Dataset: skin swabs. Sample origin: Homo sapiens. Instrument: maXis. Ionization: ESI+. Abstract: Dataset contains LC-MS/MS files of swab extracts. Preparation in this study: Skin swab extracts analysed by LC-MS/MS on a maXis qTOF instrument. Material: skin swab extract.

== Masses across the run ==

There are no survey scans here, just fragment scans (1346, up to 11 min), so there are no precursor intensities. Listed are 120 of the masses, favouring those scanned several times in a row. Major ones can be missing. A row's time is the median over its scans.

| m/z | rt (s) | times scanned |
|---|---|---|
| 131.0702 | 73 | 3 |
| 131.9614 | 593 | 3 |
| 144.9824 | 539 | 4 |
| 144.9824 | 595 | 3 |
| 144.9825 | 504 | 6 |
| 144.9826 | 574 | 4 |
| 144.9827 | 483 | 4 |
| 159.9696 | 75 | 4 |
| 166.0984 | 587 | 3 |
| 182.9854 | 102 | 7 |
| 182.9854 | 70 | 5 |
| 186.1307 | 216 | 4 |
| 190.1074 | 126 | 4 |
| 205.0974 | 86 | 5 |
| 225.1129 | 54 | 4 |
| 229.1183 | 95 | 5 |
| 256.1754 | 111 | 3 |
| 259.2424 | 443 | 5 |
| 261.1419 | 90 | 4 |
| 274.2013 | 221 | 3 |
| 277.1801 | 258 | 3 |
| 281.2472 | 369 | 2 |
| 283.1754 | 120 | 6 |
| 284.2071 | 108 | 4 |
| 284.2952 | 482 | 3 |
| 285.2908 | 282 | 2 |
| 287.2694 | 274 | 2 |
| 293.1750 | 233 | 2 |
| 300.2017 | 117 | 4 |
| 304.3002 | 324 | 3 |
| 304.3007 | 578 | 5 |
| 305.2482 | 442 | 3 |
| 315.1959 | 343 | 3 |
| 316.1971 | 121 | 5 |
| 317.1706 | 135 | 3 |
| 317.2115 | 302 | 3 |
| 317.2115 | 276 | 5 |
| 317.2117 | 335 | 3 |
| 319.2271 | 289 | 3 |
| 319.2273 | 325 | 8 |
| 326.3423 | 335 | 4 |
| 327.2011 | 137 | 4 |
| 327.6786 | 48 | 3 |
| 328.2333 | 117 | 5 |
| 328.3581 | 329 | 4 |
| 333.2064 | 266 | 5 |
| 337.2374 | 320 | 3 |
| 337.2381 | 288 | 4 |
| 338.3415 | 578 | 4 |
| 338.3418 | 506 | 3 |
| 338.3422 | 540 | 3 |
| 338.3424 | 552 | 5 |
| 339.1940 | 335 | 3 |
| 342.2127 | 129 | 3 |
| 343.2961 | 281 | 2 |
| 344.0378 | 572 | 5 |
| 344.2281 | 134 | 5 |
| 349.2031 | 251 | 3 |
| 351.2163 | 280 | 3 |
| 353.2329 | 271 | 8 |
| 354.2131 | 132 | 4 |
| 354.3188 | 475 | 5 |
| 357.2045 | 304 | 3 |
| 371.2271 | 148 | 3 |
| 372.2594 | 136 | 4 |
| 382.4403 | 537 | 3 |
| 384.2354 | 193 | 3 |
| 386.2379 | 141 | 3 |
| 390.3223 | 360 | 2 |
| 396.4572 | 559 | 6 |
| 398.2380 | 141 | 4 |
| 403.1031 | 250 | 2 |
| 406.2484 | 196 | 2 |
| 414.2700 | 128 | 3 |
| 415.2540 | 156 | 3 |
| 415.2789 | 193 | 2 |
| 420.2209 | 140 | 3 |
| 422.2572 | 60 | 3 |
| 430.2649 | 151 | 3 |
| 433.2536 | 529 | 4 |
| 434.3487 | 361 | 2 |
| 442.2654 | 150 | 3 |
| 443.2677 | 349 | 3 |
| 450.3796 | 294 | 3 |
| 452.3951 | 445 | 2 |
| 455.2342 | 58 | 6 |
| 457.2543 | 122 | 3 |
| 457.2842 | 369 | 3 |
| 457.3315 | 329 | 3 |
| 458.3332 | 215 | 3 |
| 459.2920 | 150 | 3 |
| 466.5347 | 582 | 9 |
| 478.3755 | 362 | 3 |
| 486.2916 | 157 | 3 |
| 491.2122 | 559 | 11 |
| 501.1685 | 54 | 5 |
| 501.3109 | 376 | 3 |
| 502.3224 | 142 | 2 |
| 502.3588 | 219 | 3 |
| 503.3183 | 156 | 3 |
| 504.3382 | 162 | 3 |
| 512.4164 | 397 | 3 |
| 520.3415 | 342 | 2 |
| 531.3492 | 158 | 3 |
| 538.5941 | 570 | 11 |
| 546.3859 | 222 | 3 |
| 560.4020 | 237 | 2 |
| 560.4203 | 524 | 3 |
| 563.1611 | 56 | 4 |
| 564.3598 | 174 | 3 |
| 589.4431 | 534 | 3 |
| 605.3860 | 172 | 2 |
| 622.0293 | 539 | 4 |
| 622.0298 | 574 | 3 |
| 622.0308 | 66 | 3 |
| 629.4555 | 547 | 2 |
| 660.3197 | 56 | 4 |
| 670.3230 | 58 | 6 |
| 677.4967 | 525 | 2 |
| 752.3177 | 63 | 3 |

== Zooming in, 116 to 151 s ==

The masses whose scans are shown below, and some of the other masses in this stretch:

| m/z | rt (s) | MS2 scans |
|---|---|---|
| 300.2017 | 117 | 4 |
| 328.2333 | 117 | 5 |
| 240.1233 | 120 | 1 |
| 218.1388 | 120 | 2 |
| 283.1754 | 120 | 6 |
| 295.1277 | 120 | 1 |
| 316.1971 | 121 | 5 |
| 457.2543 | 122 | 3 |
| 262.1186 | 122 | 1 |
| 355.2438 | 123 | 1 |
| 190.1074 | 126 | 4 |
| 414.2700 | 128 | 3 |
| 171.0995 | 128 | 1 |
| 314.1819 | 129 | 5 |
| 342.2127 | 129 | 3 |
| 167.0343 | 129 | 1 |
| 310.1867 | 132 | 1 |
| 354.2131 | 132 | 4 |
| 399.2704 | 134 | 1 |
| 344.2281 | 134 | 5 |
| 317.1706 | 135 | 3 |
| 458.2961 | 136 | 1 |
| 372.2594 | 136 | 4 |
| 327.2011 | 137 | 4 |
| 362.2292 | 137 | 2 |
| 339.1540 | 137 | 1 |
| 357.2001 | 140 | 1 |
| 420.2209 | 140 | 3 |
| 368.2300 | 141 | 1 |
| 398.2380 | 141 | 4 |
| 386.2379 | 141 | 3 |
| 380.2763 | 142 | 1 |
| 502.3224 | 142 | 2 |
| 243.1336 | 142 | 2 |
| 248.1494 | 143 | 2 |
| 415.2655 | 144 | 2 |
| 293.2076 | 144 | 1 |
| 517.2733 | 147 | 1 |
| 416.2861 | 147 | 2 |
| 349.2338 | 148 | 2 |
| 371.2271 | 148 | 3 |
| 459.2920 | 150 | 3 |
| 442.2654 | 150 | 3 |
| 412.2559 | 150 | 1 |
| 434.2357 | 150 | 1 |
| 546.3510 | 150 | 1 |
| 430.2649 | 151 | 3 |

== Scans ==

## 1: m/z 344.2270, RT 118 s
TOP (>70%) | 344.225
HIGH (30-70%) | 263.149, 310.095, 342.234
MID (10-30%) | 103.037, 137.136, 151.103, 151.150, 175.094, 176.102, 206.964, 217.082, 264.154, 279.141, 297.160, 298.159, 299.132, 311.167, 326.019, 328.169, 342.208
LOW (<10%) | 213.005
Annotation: Best ion formula, uncertain: C14H34NO8+. A better scan would help confirm this. Much of the strong signal is not assigned to this ion.

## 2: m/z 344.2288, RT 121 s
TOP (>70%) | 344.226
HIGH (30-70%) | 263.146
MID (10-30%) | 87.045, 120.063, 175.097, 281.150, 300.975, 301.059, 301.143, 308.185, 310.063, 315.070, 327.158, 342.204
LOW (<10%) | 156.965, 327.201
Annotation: Best ion formula, uncertain: C14H34NO8+. A better scan would help confirm this.
Peak assignments: m/z 344.226 C14H34NO8+ precursor | m/z 327.201 C14H31O8+ loss of NH3 | m/z 263.146 C12H23O6+ | m/z 175.097 C8H15O4+ | m/z 87.045 C4H7O2+

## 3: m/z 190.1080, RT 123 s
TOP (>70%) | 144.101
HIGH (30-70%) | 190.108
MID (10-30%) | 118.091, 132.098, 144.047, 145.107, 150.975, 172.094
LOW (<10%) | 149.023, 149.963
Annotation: Composition C8H16NO4+; not identified further. A better scan would help confirm this.
Peak assignments: m/z 190.108 C8H16NO4+ precursor | m/z 144.101 C7H14NO2+ loss of CH2O2

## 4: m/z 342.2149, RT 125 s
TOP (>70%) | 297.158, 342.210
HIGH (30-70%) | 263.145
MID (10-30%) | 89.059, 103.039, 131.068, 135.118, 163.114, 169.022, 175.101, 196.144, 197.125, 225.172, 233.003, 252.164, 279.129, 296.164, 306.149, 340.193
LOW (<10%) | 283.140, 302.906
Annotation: Mass differences fit C2H7N to 297.158. Fragments with one fitting formula: 135.118 C10H15+, 89.059 C4H9O2+. Commonly read as 89.059 (polyethylene glycol unit), though other structures fit.

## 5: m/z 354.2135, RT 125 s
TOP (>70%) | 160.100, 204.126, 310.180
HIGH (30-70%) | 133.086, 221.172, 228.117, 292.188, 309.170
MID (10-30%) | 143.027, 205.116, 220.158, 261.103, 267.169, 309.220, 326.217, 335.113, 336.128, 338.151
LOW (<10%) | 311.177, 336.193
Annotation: Best ion formula, uncertain: C15H32NO8+. A better scan would help confirm this. Much of the strong signal is not assigned to this ion.

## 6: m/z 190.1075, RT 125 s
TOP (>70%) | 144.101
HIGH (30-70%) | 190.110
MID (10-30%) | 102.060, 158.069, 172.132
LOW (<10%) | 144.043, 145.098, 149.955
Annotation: Mass differences fit CH2O2 to 144.101. Tentative formulas, best first: C8H16NO4+, score 0.89. Top candidate: [M+H]+ of C8H15NO4. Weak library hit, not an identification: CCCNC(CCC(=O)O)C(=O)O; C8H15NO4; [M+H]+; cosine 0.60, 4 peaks.

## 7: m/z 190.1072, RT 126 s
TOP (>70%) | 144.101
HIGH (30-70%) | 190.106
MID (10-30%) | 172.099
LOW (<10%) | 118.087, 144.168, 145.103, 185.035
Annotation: Composition C8H16NO4+; not identified further.
Peak assignments: m/z 190.106 C8H16NO4+ precursor | m/z 172.099 C8H14NO3+ loss of H2O | m/z 144.101 C7H14NO2+ loss of CH2O2 | m/z 118.087 C5H12NO2+ loss of C3H4O2

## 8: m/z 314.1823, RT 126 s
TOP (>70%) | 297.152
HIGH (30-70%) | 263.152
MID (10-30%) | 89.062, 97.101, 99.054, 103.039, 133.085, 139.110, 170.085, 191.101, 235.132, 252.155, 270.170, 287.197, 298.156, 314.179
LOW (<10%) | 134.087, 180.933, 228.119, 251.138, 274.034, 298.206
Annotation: C12H28NO8+; most likely C12H24O8 as [M+NH4]+. No structure assigned. A better scan would help confirm this.
Peak assignments: m/z 314.179 C12H28NO8+ precursor | m/z 297.152 C12H25O8+ loss of NH3 | m/z 139.110 C9H15O+ | m/z 133.085 C6H13O3+ loss of C6H15NO5 | m/z 103.039 C4H7O3+ | m/z 97.101 C7H13+

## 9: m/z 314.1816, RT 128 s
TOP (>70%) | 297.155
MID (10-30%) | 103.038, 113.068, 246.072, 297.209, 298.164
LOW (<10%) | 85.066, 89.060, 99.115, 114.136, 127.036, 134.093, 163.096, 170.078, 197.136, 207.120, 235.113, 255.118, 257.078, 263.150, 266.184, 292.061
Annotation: C12H28NO8+; most likely C12H24O8 as [M+NH4]+. No structure assigned. A better scan would help confirm this.
Peak assignments: m/z 297.155 C12H25O8+ loss of NH3 | m/z 207.120 C9H19O5+ loss of C3H9NO3 | m/z 163.096 C7H15O4+ loss of C5H13NO4 | m/z 103.038 C4H7O3+ | m/z 99.115 C7H15+ | m/z 89.060 C4H9O2+ | m/z 85.066 C5H9O+

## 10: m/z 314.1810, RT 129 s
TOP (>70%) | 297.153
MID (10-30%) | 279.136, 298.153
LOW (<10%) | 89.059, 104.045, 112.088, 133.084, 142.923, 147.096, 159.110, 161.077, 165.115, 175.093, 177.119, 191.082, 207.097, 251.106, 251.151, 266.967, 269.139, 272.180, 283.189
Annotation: C12H28NO8+; most likely C12H24O8 as [M+NH4]+. No structure assigned. A better scan would help confirm this.
Peak assignments: m/z 298.153 C11H24NO8+ loss of CH4 | m/z 297.153 C12H25O8+ loss of NH3 | m/z 251.151 C11H23O6+ loss of CH5NO2 | m/z 133.084 C6H13O3+ loss of C6H15NO5 | m/z 89.059 C4H9O2+

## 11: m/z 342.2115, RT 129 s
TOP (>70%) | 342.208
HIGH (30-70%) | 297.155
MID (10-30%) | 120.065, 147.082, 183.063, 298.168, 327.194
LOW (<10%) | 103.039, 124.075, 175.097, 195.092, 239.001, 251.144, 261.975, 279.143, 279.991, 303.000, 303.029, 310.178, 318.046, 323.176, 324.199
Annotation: Mass differences fit H2O to 324.199, C2H7N to 297.155. Fragments with one fitting formula: 120.065 C4H10NO3+.

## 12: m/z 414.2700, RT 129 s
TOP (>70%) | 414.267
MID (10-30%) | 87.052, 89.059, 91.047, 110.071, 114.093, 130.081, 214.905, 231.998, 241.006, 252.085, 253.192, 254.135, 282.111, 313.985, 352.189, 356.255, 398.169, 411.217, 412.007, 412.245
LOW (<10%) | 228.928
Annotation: Fragments with one fitting formula: 114.093 C6H12NO+, 89.059 C4H9O2+. Commonly read as 89.059 (polyethylene glycol unit), though other structures fit.

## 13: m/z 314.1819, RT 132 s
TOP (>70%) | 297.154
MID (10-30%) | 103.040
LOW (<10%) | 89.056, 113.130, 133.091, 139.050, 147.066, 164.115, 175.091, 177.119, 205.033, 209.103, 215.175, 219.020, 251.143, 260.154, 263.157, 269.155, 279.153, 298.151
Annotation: C12H28NO8+; most likely C12H24O8 as [M+NH4]+. No structure assigned. A better scan would help confirm this.
Peak assignments: m/z 298.151 C11H24NO8+ loss of CH4 | m/z 297.154 C12H25O8+ loss of NH3 | m/z 209.103 C8H17O6+ loss of C4H11NO2 | m/z 147.066 C6H11O4+ | m/z 103.040 C4H7O3+

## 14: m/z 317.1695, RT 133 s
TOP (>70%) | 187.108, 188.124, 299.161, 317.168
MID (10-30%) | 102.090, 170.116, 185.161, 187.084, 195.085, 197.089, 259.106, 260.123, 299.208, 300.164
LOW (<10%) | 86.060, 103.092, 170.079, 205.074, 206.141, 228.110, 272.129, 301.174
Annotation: Best ion formula, uncertain: C14H25N2O6+. A better scan would help confirm this.
Peak assignments: m/z 317.168 C14H25N2O6+ precursor | m/z 299.161 C14H23N2O5+ loss of H2O | m/z 195.085 C7H15O6+ loss of C7H10N2 | m/z 187.108 C8H15N2O3+ loss of C6H10O3 | m/z 170.116 C9H16NO2+ loss of C5H9NO4 | m/z 170.079 C8H12NO3+ loss of C6H13NO3 | m/z 102.090 C5H12NO+ | m/z 86.060 C4H8NO+

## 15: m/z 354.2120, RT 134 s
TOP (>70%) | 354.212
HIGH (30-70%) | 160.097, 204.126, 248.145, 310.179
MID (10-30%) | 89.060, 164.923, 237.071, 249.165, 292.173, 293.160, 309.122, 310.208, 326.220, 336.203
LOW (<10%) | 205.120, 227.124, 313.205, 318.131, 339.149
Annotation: Best ion formula, uncertain: C15H32NO8+.

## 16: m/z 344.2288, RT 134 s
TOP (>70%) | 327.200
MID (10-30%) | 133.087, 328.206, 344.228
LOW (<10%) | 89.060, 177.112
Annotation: [M+NH4]+ of C14H30O8: heptaethylene glycol, OCCOCCOCCOCCOCCOCCOCCO.
Chance of each structure for C14H30O8 [M+NH4]+: heptaethylene glycol, OCCOCCOCCOCCOCCOCCOCCO: 0.97 | something else: 0.03
Peak assignments: m/z 344.228 C14H34NO8+ precursor | m/z 327.200 C14H31O8+ loss of NH3 | m/z 177.112 C8H17O4+ | m/z 133.087 C6H13O3+ | m/z 89.060 C4H9O2+

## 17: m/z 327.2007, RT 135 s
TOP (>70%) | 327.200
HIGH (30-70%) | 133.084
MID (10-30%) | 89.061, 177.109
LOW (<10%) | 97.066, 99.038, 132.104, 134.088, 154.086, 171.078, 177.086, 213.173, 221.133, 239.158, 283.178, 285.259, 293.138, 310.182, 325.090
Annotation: Comes out with scan 16, and together they fit one molecule, C14H30O8, as [M+NH4]+ there and [M+H]+ here. Likely heptaethylene glycol, OCCOCCOCCOCCOCCOCCOCCO (C14H30O8, [M+H]+).

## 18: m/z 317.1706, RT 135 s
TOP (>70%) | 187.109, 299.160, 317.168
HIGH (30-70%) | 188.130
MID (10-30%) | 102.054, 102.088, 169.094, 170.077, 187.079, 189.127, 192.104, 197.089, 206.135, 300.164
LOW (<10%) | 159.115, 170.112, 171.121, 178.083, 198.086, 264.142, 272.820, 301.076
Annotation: Best ion formula, uncertain: C14H25N2O6+. A better scan would help confirm this.
Chance of each structure for C14H24N2O6 [M+H]+: Mycosporine-lysine, COC1=C(NCCCCC(N)C(=O)O)CC(O)(CO)CC1=O: 0.10 | something else: 0.90
Peak assignments: m/z 317.168 C14H25N2O6+ precursor | m/z 299.160 C14H23N2O5+ loss of H2O | m/z 264.142 C11H22NO6+ loss of C3H3N | m/z 189.127 C13H17O+ | m/z 188.130 C9H18NO3+ loss of C5H7NO3 | m/z 159.115 C12H15+ | m/z 102.054 C4H8NO2+

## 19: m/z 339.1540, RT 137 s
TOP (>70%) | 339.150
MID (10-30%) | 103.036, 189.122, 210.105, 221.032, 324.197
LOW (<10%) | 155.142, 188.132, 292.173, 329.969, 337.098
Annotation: Best ion formula, uncertain: C14H24N2NaO6+. This ion alone may not settle the call.

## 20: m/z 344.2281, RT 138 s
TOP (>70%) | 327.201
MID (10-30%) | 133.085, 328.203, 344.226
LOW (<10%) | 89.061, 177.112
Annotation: [M+NH4]+ of C14H30O8: heptaethylene glycol, OCCOCCOCCOCCOCCOCCOCCO. Likely class: Organooxygen compounds.
Chance of each structure for C14H30O8 [M+NH4]+: heptaethylene glycol, OCCOCCOCCOCCOCCOCCOCCO: 0.97 | something else: 0.03
Peak assignments: m/z 344.226 C14H34NO8+ precursor | m/z 327.201 C14H31O8+ loss of NH3 | m/z 177.112 C8H17O4+ | m/z 133.085 C6H13O3+ | m/z 89.061 C4H9O2+

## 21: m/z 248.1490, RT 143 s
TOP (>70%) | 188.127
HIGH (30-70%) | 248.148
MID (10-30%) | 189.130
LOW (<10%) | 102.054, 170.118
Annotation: Best ion formula, uncertain: C11H22NO5+.
Peak assignments: m/z 248.148 C11H22NO5+ precursor | m/z 188.127 C9H18NO3+ loss of C2H4O2 | m/z 170.118 C9H16NO2+ loss of C2H6O3 | m/z 102.054 C4H8NO2+ loss of C7H14O3

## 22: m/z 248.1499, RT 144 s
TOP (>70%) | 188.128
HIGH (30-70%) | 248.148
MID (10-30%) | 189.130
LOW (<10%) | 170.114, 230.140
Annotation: C11H22NO5+; most likely C11H21NO5 as [M+H]+. No structure assigned.
Chance of each structure for C11H21NO5 [M+H]+: 3-[(2,4-dihydroxy-3,3-dimethylbutanoyl)amino]propyl acetate, CC(=O)OCCCNC(=O)C(O)C(C)(C)CO: 0.16 | CC(=O)OCC(C)(C)C(O)C(=O)NCCCO (in silico): 0.04 | something else: 0.80
Peak assignments: m/z 248.148 C11H22NO5+ precursor | m/z 230.140 C11H20NO4+ loss of H2O | m/z 188.128 C9H18NO3+ loss of C2H4O2

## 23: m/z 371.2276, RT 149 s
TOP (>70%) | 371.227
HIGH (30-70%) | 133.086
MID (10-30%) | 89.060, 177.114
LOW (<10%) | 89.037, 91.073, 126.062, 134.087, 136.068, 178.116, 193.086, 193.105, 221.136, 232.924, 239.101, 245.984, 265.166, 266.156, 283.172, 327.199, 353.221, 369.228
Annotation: Composition C16H35O9+; not identified further.
Peak assignments: m/z 371.227 C16H35O9+ precursor | m/z 353.221 C16H33O8+ loss of H2O | m/z 327.199 C14H31O8+ loss of C2H4O | m/z 283.172 C12H27O7+ loss of C4H8O2 | m/z 265.166 C12H25O6+ loss of C4H10O3 | m/z 221.136 C10H21O5+ loss of C6H14O4 | m/z 193.105 C8H17O5+ loss of C8H18O4 | m/z 193.086 C11H13O3+ | m/z 177.114 C8H17O4+ loss of C8H18O5 | m/z 133.086 C6H13O3+ | m/z 91.073 C4H11O2+ | m/z 89.060 C4H9O2+ | m/z 89.037 C7H5+

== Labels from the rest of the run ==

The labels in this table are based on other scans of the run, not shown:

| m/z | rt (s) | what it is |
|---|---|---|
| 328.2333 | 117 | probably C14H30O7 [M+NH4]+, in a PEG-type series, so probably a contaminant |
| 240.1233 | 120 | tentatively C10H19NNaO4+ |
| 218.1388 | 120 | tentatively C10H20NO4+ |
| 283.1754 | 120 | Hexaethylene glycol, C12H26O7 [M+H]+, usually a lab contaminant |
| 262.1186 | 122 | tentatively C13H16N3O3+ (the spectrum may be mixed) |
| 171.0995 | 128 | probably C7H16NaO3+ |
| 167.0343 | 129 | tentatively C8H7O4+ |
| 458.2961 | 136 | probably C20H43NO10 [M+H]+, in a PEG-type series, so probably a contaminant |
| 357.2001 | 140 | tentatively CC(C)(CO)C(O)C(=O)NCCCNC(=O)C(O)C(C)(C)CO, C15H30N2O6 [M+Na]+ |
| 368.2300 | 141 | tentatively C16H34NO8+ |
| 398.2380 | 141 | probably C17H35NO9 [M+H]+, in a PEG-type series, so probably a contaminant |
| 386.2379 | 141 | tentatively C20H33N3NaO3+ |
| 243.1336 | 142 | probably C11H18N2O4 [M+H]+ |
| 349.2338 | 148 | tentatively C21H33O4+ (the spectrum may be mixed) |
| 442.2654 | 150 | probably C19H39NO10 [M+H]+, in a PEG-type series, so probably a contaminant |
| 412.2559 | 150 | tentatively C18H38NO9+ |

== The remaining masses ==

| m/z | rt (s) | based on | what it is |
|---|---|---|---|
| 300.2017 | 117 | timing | probably [M+NH4]+ of the molecule that gives 283.1754 (Hexaethylene glycol), usually a lab contaminant |
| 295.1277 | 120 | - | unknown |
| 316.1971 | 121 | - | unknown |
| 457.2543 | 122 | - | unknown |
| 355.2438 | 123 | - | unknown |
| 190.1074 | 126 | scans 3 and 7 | probably C8H16NO4+ |
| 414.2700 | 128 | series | probably an ethoxylated polymer, in a series 44.026 Da apart in neutral mass |
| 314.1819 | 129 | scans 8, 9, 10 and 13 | probably C12H24O8 [M+NH4]+ |
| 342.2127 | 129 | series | probably an ethoxylated polymer, in a series 44.026 Da apart in neutral mass |
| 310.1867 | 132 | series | probably an ethoxylated polymer, in a series 44.026 Da apart in neutral mass |
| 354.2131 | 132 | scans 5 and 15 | tentatively C15H32NO8+ (the spectrum may be mixed), in a PEG-type series, so probably a contaminant |
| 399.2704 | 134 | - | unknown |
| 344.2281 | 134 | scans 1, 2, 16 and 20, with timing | probably [M+NH4]+ of the molecule that gives 327.2011 (likely heptaethylene glycol), usually a lab contaminant |
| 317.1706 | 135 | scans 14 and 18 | tentatively C14H25N2O6+ |
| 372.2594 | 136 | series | probably an ethoxylated polymer, in a series 44.026 Da apart in neutral mass |
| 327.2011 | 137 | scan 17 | likely heptaethylene glycol, C14H30O8 [M+H]+, usually a lab contaminant |
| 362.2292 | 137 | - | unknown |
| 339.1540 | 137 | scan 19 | tentatively C14H24N2NaO6+ |
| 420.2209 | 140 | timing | probably [M+Na]+ of the molecule that gives 398.2380 (C17H35NO9), in a PEG-type series, so probably a contaminant |
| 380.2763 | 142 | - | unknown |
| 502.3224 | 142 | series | probably an ethoxylated polymer, in a series 44.026 Da apart in neutral mass |
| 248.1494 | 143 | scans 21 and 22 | probably C11H21NO5 [M+H]+ |
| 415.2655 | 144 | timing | probably [M+NH4]+ of the molecule that gives 398.2380 (C17H35NO9), in a PEG-type series, so probably a contaminant |
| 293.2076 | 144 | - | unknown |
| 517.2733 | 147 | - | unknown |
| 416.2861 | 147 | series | probably an ethoxylated polymer, in a series 44.026 Da apart in neutral mass |
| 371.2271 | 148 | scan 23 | C16H35O9+, in a PEG-type series, so probably a contaminant |
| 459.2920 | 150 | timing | probably [M+NH4]+ of the molecule that gives 442.2654 (C19H39NO10), in a PEG-type series, so probably a contaminant |
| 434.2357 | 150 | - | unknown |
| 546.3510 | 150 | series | probably an ethoxylated polymer, in a series 44.026 Da apart in neutral mass |
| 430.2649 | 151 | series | probably an ethoxylated polymer, in a series 44.026 Da apart in neutral mass |

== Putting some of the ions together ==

- At 120 s, 2 masses probably come from one molecule, Hexaethylene glycol (C12H26O7), usually a lab contaminant: 283.1754 [M+H]+ and 300.2017 [M+NH4]+.
- At 137 s, 2 masses probably come from one molecule, likely heptaethylene glycol (C14H30O8), usually a lab contaminant: 327.2011 [M+H]+ and 344.2281 [M+NH4]+.
- At 141 s, 3 masses probably come from one molecule, C17H35NO9, in a PEG-type series, so probably a contaminant: 398.2380 [M+H]+, 420.2209 [M+Na]+ and 415.2655 [M+NH4]+.
- At 150 s, 2 masses probably come from one molecule, C19H39NO10, in a PEG-type series, so probably a contaminant: 442.2654 [M+H]+ and 459.2920 [M+NH4]+.